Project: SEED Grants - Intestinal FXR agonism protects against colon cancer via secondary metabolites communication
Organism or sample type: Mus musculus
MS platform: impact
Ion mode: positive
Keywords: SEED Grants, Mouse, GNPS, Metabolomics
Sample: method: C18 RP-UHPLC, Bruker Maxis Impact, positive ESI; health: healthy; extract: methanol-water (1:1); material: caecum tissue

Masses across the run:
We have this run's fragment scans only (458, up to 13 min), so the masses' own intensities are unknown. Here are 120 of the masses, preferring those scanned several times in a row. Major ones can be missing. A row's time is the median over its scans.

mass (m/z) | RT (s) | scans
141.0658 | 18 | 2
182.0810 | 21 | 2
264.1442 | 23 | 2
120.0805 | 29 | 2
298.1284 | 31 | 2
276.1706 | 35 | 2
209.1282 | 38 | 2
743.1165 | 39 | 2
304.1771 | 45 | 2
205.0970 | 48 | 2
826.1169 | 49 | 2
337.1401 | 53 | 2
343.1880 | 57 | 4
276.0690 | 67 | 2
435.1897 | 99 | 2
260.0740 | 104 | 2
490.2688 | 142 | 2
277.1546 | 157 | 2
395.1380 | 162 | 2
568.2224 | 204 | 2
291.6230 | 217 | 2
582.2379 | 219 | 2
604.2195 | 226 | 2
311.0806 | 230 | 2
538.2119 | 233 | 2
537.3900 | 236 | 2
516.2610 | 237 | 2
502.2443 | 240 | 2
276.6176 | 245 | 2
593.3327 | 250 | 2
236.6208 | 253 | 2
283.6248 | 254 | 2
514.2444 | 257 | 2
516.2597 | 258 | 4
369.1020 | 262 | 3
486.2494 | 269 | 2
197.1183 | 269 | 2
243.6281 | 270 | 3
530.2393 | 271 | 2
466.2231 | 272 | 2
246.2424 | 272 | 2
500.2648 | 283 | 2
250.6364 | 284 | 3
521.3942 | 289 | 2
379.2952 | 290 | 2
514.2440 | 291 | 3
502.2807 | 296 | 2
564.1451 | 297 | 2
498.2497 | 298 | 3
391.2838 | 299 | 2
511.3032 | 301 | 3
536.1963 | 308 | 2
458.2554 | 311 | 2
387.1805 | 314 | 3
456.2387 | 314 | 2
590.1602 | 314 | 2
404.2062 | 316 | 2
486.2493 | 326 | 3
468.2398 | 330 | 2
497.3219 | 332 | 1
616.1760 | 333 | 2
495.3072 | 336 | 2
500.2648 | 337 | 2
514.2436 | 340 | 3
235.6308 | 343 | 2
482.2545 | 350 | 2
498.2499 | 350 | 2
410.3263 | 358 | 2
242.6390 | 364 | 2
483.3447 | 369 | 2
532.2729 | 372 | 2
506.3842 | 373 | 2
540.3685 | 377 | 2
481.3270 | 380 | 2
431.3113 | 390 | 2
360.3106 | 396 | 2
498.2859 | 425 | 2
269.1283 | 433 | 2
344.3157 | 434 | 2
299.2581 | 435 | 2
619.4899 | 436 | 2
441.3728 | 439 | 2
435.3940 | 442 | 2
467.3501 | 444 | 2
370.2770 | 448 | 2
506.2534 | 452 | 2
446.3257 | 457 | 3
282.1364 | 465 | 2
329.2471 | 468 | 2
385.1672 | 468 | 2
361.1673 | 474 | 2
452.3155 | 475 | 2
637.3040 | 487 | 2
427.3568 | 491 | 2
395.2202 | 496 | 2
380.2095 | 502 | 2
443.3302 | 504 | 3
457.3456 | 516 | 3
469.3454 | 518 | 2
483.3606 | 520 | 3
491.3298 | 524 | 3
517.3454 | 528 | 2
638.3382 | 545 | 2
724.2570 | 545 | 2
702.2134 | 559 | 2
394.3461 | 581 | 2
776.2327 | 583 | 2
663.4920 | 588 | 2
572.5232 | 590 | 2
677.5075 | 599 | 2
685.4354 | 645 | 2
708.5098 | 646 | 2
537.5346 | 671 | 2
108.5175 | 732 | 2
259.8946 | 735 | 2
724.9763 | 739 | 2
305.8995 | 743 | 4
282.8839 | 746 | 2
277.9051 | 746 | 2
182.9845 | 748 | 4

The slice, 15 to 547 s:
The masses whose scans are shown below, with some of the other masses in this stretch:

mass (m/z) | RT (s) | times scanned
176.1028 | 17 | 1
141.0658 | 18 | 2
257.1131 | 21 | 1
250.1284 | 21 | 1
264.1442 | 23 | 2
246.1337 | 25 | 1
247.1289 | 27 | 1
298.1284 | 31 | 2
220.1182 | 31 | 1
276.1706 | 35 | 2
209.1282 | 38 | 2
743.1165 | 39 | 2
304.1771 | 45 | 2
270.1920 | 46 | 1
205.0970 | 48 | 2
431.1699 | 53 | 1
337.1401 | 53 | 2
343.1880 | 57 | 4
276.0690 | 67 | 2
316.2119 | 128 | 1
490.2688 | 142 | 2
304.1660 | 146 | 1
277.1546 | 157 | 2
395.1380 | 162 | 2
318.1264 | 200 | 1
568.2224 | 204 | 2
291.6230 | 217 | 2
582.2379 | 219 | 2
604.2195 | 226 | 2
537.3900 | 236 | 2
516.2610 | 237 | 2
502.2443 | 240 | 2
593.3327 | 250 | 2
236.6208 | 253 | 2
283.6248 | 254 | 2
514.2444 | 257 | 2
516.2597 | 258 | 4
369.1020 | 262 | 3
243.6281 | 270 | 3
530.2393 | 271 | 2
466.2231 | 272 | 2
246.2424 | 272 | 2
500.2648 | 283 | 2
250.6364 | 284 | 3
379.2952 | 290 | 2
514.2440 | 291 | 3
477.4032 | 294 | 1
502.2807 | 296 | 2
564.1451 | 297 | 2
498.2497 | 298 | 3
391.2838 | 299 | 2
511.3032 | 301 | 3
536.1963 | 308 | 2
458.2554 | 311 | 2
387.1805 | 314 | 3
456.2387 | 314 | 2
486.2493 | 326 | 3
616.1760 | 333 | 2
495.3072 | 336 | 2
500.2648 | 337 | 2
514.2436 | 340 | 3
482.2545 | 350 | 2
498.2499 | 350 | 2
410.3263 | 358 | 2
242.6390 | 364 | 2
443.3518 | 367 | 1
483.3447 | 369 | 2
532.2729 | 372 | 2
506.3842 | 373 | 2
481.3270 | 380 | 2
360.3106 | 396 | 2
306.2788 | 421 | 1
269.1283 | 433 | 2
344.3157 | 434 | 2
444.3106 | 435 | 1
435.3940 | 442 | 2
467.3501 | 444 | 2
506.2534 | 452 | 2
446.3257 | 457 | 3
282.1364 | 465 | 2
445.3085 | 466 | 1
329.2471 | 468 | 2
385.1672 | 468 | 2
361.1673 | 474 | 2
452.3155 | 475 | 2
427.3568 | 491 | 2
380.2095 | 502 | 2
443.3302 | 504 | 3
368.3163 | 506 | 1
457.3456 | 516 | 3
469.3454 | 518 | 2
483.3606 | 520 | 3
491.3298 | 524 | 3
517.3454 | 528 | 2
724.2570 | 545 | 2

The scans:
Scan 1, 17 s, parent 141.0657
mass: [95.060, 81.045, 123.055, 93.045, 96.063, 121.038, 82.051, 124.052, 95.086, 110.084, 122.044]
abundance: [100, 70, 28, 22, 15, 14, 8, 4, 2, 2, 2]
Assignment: [M+H]+ of C6H8N2O2; best candidate, uncertain: imidazole propionate, O=C(O)CCc1c[nH]cn1. (p = 0.69). Class: Azoles.
Candidates for C6H8N2O2 [M+H]+, with the chance of each:
- imidazole propionate, O=C(O)CCc1c[nH]cn1: 0.69
- other: 0.31

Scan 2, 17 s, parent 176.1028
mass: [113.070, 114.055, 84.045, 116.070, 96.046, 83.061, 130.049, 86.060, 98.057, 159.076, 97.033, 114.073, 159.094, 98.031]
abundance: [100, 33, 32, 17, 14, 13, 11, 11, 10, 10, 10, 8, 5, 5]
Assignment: Likely Citrulline, NC(=O)NCCCC(N)C(=O)O (C6H13N3O3, [M+H]+). (p = 0.85). Class: Carboxylic acids and derivatives.
Candidates for C6H13N3O3 [M+H]+, with the chance of each:
- Citrulline, NC(=O)NCCCC(N)C(=O)O: 0.85
- other: 0.15

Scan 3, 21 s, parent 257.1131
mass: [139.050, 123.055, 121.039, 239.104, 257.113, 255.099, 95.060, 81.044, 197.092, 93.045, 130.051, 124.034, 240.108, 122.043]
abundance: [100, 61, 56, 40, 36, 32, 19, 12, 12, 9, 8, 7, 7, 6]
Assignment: Peaks explained: 139.050 C6H7N2O2+, 123.055 C6H7N2O+, 121.039 C6H5N2O+, 95.060 C5H7N2+. Ion formula probably C11H17N2O5+. (p = 0.67)

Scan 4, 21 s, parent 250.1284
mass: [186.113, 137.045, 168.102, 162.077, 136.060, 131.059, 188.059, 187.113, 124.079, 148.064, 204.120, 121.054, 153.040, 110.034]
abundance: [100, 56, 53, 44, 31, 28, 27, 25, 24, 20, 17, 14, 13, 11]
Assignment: Likely formula C10H19NO6 ([M+H]+, ion C10H20NO6+). (p = 0.78).
Candidates for C10H19NO6 [M+H]+, with the chance of each:
- Conagenin, CC(O)C(C)C(O)C(=O)NC(C)(CO)C(=O)O: 0.34
- CC(C)CC(CO)NC(=O)C(O)C(O)C(=O)O: 0.03
- other: 0.63

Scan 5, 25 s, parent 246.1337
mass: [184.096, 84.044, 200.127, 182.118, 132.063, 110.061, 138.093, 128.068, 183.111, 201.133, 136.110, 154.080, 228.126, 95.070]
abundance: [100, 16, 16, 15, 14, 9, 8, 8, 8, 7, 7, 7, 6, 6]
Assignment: Likely formula C11H19NO5 ([M+H]+, ion C11H20NO5+). (p = 0.80) Class: Carboxylic acids and derivatives.

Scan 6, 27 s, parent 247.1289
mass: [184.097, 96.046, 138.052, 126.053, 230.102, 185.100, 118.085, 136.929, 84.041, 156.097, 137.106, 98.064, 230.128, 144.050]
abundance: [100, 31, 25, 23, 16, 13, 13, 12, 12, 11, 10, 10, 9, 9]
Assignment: Likely formula C10H18N2O5 ([M+H]+, ion C10H19N2O5+). (p = 0.80).
Candidates for C10H18N2O5 [M+H]+, with the chance of each:
- gamma-glutamylvaline, CC(C)C(NC(=O)CCC(N)C(=O)O)C(=O)O: 0.40
- 2-amino-5-[[(1S)-1-carboxybutyl]amino]-5-oxopentanoic acid, CCCC(NC(=O)CCC(N)C(=O)O)C(=O)O: 0.08
- 2,6-diamino-3-methyl-5-oxononanedioic acid, CC(CC(=O)C(N)CCC(=O)O)C(N)C(=O)O: 0.05
- other: 0.47

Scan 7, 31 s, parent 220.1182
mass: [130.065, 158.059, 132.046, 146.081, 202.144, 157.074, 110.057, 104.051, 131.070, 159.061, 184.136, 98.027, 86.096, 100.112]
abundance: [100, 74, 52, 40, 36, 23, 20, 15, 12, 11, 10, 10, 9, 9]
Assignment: Fragments: 146.081 C6H12NO3+, 130.065 C9H8N+, 100.112 C6H14N+, 86.096 C5H12N+. Ion formula probably C9H18NO5+. Some main peaks are unassigned, so the spectrum may be mixed.

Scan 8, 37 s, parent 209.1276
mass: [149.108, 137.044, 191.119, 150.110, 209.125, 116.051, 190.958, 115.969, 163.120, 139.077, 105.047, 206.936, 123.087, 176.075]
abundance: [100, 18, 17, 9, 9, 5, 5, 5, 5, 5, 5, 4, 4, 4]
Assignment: Ion formula C11H17N2O2+; adduct and structure open. This scan alone may not settle the call. (p = 0.97)

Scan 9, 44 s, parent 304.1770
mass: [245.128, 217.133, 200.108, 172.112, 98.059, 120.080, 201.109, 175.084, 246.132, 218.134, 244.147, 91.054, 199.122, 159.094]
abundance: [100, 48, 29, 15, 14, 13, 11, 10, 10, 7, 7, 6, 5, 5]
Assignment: Likely N=C(N)NCCCC1NC(=O)C(Cc2ccccc2)NC1=O or a close isomer (C15H21N5O2, [M+H]+). (p = 0.77) Class: Carboxylic acids and derivatives.

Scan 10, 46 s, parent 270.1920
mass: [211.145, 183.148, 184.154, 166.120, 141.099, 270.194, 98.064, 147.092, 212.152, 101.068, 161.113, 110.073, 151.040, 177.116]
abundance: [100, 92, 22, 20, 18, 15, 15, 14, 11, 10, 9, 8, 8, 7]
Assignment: Tentatively cyclo(L-Leu-Arg), CC(C)CC1NC(=O)C(CCCNC(=N)N)NC1=O or a related isomer (C12H23N5O2, [M+H]+). (p = 0.50). Class: Carboxylic acids and derivatives.
Candidates for C12H23N5O2 [M+H]+, with the chance of each:
- cyclo(L-Leu-Arg), CC(C)CC1NC(=O)C(CCCNC(=N)N)NC1=O: 0.40
- CCC(C)C1NC(=O)C(CCCNC(=N)N)NC1=O (in silico): 0.06
- other: 0.54

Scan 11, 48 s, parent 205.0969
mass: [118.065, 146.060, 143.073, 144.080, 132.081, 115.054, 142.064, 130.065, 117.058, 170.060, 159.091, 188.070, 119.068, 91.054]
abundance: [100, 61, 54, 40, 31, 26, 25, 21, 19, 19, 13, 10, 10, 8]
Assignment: Assigned ions: 146.060 C9H8NO+, 118.065 C8H8N+. Level 2: Tryptophan | C11H12N2O2 | [M+H]+ | NC(Cc1c[nH]c2ccccc12)C(=O)O Isomers are not excluded. (Organoheterocyclic compounds / Indoles and derivatives)

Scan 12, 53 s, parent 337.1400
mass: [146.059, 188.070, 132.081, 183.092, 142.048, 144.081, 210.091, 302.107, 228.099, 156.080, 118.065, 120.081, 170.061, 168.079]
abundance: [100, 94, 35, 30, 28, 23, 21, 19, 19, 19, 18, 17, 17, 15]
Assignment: Likely formula C16H20N2O6 ([M+H]+, ion C16H21N2O6+). (p = 0.96).
Candidates for C16H20N2O6 [M+H]+, with the chance of each:
- NC(Cc1cn(C2OCC(O)C(O)C2O)c2ccccc12)C(=O)O: 0.11
- NC(Cc1cn(C2OC(CO)C(O)C2O)c2ccccc12)C(=O)O (in silico): 0.09
- O=C(O)C1Cc2c([nH]c3ccccc23)C(C(O)C(O)C(O)CO)N1: 0.08
- NC(Cc1c(C2OCC(O)C(O)C2O)[nH]c2ccccc12)C(=O)O: 0.07
- other: 0.65

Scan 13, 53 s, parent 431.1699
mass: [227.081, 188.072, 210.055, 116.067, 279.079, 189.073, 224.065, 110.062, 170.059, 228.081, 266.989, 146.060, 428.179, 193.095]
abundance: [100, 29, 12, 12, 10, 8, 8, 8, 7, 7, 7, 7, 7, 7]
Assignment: Elutes with scan 11, and the two masses fit one molecule, C11H12N2O2, as [M+H]+ there and [2M+Na]+ here. That would make the ion C22H24N4NaO4+.

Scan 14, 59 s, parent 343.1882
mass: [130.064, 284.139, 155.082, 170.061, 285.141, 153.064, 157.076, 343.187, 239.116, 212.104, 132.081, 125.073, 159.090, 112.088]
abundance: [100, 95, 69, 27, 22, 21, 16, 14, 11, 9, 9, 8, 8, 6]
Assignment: Likely formula C17H22N6O2 ([M+H]+, ion C17H23N6O2+). This scan alone may not settle the call. (p = 0.71)

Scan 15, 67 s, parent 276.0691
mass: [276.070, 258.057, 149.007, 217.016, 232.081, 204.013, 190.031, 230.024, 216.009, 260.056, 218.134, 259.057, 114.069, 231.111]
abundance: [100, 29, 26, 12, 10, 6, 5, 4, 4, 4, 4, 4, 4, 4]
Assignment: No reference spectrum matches. No confident formula.

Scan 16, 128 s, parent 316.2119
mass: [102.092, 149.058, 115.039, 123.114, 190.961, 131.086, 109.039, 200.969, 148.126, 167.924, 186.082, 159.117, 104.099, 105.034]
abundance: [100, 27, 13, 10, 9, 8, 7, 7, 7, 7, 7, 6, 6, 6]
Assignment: Likely formula C16H29NO5 ([M+H]+, ion C16H30NO5+). This scan alone may not settle the call. (p = 0.85).
Candidates for C16H29NO5 [M+H]+, with the chance of each:
- COC(=O)CCC(=O)OCCN1C(C)(C)CC(O)CC1(C)C: 0.09
- CC1(C)CC(OC(=O)CCCC(=O)O)CC(C)(C)N1CCO (in silico): 0.03
- other: 0.88

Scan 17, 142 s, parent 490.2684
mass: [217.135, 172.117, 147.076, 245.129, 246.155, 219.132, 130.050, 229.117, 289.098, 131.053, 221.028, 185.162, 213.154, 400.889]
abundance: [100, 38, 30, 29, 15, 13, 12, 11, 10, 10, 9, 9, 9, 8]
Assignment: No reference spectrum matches. No confident formula. Low-mass fragments fit 147.076 C5H11N2O3+, 130.050 C5H8NO3+.

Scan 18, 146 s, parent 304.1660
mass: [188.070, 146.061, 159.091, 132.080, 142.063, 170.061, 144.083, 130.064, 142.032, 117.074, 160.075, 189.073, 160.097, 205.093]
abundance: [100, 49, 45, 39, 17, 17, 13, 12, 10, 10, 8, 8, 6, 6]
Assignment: Tentatively tryptophylvaline, CC(C)C(NC(=O)C(N)Cc1c[nH]c2ccccc12)C(=O)O or a related isomer (C16H21N3O3, [M+H]+). (p = 0.65) Class: Carboxylic acids and derivatives. This scan alone may not settle the call.

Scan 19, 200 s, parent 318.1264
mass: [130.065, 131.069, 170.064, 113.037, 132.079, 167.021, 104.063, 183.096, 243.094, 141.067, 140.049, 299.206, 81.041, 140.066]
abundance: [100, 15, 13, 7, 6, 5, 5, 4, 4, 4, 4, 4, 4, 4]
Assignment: Ion formula probably C16H20N3O2S+. (p = 0.54)

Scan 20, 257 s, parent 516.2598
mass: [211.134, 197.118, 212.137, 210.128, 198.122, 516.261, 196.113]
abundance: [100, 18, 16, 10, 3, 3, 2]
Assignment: Ion formula probably C28H38NO8+. This scan alone may not settle the call.

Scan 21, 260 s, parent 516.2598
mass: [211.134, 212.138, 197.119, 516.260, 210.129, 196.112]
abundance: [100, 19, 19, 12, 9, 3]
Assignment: Ion formula probably C28H38NO8+. This scan alone may not settle the call.

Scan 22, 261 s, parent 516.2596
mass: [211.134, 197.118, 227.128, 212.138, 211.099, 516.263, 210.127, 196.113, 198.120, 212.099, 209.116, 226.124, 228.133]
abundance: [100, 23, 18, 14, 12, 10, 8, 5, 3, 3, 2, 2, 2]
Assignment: Ion formula probably C28H38NO8+. This scan alone may not settle the call.

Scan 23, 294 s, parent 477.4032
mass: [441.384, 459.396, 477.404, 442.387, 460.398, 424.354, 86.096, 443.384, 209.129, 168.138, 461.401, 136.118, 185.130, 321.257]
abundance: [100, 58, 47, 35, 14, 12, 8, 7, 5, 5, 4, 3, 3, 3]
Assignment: Likely formula C29H52N2O3 ([M+H]+, ion C29H53N2O3+).

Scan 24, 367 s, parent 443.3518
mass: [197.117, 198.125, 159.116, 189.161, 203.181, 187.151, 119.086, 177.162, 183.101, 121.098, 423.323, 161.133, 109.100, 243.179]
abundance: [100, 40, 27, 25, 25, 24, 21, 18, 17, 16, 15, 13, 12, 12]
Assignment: Ion formula C29H47O3+; adduct and structure open. (p = 0.99)

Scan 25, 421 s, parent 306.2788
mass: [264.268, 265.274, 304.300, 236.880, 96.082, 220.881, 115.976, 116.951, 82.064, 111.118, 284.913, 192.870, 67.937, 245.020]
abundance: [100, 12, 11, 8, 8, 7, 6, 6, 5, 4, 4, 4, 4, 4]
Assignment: Assigned ions: 264.268 C18H34N+, 82.064 C5H8N+. Ion formula C20H36NO+; adduct and structure open. (p = 0.99)

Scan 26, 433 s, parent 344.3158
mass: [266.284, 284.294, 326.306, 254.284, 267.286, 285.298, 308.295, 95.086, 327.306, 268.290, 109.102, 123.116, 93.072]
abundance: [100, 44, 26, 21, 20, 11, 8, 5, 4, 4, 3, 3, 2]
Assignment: Assigned ions: 326.306 C20H40NO2+, 308.295 C20H38NO+, 284.294 C18H38NO+, 266.284 C18H36N+, 254.284 C17H36N+. [M+H]+ of Cer 20:0;O2, C20H41NO3. (p = 0.93)

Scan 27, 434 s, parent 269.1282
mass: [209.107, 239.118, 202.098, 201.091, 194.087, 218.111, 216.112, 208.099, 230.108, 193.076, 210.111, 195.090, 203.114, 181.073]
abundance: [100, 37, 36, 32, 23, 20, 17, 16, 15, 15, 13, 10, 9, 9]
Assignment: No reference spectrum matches. No confident formula. Mass differences fit CH2O to 239.118, C2H4O2 to 209.107.

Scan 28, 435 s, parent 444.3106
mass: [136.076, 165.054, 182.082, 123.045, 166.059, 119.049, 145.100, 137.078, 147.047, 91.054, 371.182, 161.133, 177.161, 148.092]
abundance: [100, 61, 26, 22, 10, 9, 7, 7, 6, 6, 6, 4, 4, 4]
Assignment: Likely formula C27H41NO4 ([M+H]+, ion C27H42NO4+). (p = 0.92) Class: Carboxylic acids and derivatives.

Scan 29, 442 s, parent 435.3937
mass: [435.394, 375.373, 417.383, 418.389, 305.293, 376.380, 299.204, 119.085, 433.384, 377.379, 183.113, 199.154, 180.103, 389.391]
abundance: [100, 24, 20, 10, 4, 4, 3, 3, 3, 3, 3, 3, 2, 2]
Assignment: Ion formula probably C27H51N2O2+. (p = 0.55)

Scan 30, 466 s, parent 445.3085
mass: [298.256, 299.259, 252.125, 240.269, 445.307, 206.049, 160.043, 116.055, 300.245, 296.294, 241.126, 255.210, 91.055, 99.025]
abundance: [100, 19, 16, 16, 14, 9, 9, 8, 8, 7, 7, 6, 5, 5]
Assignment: Likely formula C23H44N2O4S ([M+H]+, ion C23H45N2O4S+). (p = 0.80). Class: Carboxylic acids and derivatives. This scan alone may not settle the call.
Candidates for C23H44N2O4S [M+H]+, with the chance of each:
- CCCCCCCCCCCCCCCC1NC(C(=O)NC(C(=O)O)C(C)O)CS1 (in silico): 0.12
- other: 0.88

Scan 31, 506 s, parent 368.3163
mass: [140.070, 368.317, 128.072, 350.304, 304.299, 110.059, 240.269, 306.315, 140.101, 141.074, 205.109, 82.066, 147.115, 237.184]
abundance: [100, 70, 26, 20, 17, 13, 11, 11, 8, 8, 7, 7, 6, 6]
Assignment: Ion formula C22H42NO3+; adduct and structure open. (p = 0.94)

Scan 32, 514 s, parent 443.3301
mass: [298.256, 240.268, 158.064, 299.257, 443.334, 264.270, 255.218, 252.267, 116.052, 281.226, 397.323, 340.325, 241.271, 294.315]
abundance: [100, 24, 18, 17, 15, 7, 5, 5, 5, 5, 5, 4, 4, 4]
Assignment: Likely formula C24H46N2O3S ([M+H]+, ion C24H47N2O3S+). (p = 0.98). Class: Carboxylic acids and derivatives.
Candidates for C24H46N2O3S [M+H]+, with the chance of each:
- CCCCCCCCCCCCCCCC1NC(C(=O)NC(C(=O)O)C(C)C)CS1 (in silico): 0.17
- CCCCCCCCC=CCCCCCCNC(CS)C(=O)NC(C(=O)O)C(C)C (in silico): 0.06
- other: 0.77

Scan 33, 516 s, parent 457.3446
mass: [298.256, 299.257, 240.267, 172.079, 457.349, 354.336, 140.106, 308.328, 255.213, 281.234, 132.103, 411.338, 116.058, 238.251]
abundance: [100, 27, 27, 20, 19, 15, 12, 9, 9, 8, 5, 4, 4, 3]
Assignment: Assigned ions: 354.336 C22H44NO2+, 298.256 C18H36NS+, 240.267 C16H34N+, 172.079 C8H14NOS+. Likely formula C25H48N2O3S ([M+H]+, ion C25H49N2O3S+). (p = 0.94) Class: Carboxylic acids and derivatives.

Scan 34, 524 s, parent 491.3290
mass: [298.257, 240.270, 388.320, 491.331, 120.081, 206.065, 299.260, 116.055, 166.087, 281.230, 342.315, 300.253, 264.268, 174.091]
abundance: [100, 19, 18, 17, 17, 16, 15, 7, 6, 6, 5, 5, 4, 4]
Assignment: Likely formula C28H46N2O3S ([M+H]+, ion C28H47N2O3S+). (p = 0.98). Class: Carboxylic acids and derivatives.
Candidates for C28H46N2O3S [M+H]+, with the chance of each:
- CCCCCCCCCCCCCCCC1NC(C(=O)NC(Cc2ccccc2)C(=O)O)CS1 (in silico): 0.19
- other: 0.81

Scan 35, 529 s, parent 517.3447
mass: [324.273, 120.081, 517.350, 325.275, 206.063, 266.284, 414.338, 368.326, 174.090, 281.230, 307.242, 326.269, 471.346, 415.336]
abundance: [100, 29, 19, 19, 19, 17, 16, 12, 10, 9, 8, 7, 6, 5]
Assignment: Likely formula C30H48N2O3S ([M+H]+, ion C30H49N2O3S+). (p = 0.93). Class: Carboxylic acids and derivatives.
Candidates for C30H48N2O3S [M+H]+, with the chance of each:
- CCCCCC=CCC=CCCCCCCCCNC(CS)C(=O)NC(Cc1ccccc1)C(=O)O (in silico): 0.16
- O=C(O)C(Cc1ccccc1)NC(=O)C1CSC2(CCCCCCCCCCCCCCCCC2)N1 (in silico): 0.05
- other: 0.79

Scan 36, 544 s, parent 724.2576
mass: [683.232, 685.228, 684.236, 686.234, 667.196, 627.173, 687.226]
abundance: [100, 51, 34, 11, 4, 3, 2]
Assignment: Formula only (level 4): ion C33H37F2N9O6P+; adduct uncertain.

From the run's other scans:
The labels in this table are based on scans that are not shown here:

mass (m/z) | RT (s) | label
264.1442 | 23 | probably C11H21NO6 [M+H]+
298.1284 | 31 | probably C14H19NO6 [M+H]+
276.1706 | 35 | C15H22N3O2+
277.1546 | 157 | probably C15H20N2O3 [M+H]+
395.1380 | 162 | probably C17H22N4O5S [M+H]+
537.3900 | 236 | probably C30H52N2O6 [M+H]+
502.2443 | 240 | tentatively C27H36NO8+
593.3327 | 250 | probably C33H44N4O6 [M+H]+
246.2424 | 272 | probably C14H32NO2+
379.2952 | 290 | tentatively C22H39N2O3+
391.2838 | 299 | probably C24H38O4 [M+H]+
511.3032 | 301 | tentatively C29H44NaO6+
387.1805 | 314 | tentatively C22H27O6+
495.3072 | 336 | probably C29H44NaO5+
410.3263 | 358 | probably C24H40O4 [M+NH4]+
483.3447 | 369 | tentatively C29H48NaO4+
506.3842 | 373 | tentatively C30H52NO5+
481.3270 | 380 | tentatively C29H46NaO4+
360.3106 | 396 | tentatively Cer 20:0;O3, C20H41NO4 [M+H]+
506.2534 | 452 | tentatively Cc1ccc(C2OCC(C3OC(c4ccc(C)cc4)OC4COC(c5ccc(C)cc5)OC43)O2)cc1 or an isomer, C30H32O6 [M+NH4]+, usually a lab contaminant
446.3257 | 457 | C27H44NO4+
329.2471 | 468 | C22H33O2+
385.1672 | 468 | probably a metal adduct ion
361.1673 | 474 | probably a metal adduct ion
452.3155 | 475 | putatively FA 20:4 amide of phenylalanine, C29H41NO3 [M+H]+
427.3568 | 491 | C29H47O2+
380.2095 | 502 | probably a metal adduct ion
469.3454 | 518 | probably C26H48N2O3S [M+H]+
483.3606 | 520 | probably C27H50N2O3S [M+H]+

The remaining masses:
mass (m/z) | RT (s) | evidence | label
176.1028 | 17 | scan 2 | likely Citrulline, C6H13N3O3 [M+H]+
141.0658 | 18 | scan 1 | tentatively imidazole propionate, C6H8N2O2 [M+H]+
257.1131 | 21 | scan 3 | tentatively C11H17N2O5+
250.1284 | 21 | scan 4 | probably C10H19NO6 [M+H]+
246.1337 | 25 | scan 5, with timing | probably [M+H-H2O]+ of the molecule that gives 264.1442 (C11H21NO6)
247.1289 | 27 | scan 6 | probably C10H18N2O5 [M+H]+
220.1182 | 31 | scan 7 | tentatively C9H18NO5+ (the spectrum may be mixed)
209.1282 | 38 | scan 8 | probably C11H17N2O2+
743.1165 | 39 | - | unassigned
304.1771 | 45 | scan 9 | likely N=C(N)NCCCC1NC(=O)C(Cc2ccccc2)NC1=O or an isomer, C15H21N5O2 [M+H]+
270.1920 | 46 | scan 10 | tentatively cyclo(L-Leu-Arg) or an isomer, C12H23N5O2 [M+H]+
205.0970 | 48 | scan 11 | putatively Tryptophan, C11H12N2O2 [M+H]+
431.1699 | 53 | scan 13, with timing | probably [2M+Na]+ of the molecule that gives 205.0970 (putatively Tryptophan)
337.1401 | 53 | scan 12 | probably C16H20N2O6 [M+H]+
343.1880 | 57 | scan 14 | probably C17H22N6O2 [M+H]+
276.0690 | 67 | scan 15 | unassigned
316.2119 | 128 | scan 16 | probably C16H29NO5 [M+H]+
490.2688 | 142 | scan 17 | unassigned
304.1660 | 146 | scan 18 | tentatively tryptophylvaline or an isomer, C16H21N3O3 [M+H]+
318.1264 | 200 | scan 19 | tentatively C16H20N3O2S+
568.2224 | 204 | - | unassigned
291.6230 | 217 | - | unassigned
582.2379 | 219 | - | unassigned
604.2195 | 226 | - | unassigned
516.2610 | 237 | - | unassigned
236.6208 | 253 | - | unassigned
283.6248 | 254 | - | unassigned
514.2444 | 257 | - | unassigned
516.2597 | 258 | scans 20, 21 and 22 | tentatively C28H38NO8+
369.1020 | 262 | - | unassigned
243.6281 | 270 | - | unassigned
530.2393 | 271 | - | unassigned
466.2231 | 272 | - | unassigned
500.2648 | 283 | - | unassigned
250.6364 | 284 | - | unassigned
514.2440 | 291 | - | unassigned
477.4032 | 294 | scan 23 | probably C29H52N2O3 [M+H]+
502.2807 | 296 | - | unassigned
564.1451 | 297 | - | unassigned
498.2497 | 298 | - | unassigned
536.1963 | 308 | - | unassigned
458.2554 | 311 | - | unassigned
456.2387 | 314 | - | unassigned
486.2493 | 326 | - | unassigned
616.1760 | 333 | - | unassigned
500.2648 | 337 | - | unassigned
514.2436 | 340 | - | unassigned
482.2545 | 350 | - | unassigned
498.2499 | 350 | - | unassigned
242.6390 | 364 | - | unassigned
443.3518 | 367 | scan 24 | C29H47O3+
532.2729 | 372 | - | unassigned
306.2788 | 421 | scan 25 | C20H36NO+
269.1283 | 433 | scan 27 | unassigned
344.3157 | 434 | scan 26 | Cer 20:0;O2, C20H41NO3 [M+H]+
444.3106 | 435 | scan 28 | probably C27H41NO4 [M+H]+
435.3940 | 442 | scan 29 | tentatively C27H51N2O2+
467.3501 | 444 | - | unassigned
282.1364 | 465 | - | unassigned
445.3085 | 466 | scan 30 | probably C23H44N2O4S [M+H]+
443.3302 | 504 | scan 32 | probably C24H46N2O3S [M+H]+
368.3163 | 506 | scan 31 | C22H42NO3+
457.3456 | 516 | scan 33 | probably C25H48N2O3S [M+H]+
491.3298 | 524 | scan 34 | probably C28H46N2O3S [M+H]+
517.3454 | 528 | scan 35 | probably C30H48N2O3S [M+H]+
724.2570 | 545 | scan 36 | C33H37F2N9O6P+

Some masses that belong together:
- At 23 s, 2 masses probably come from one molecule, C11H21NO6: 264.1442 [M+H]+ and 246.1337 [M+H-H2O]+.
- At 48 s, 2 masses probably come from one molecule, putatively Tryptophan (C11H12N2O2): 205.0970 [M+H]+ and 431.1699 [2M+Na]+.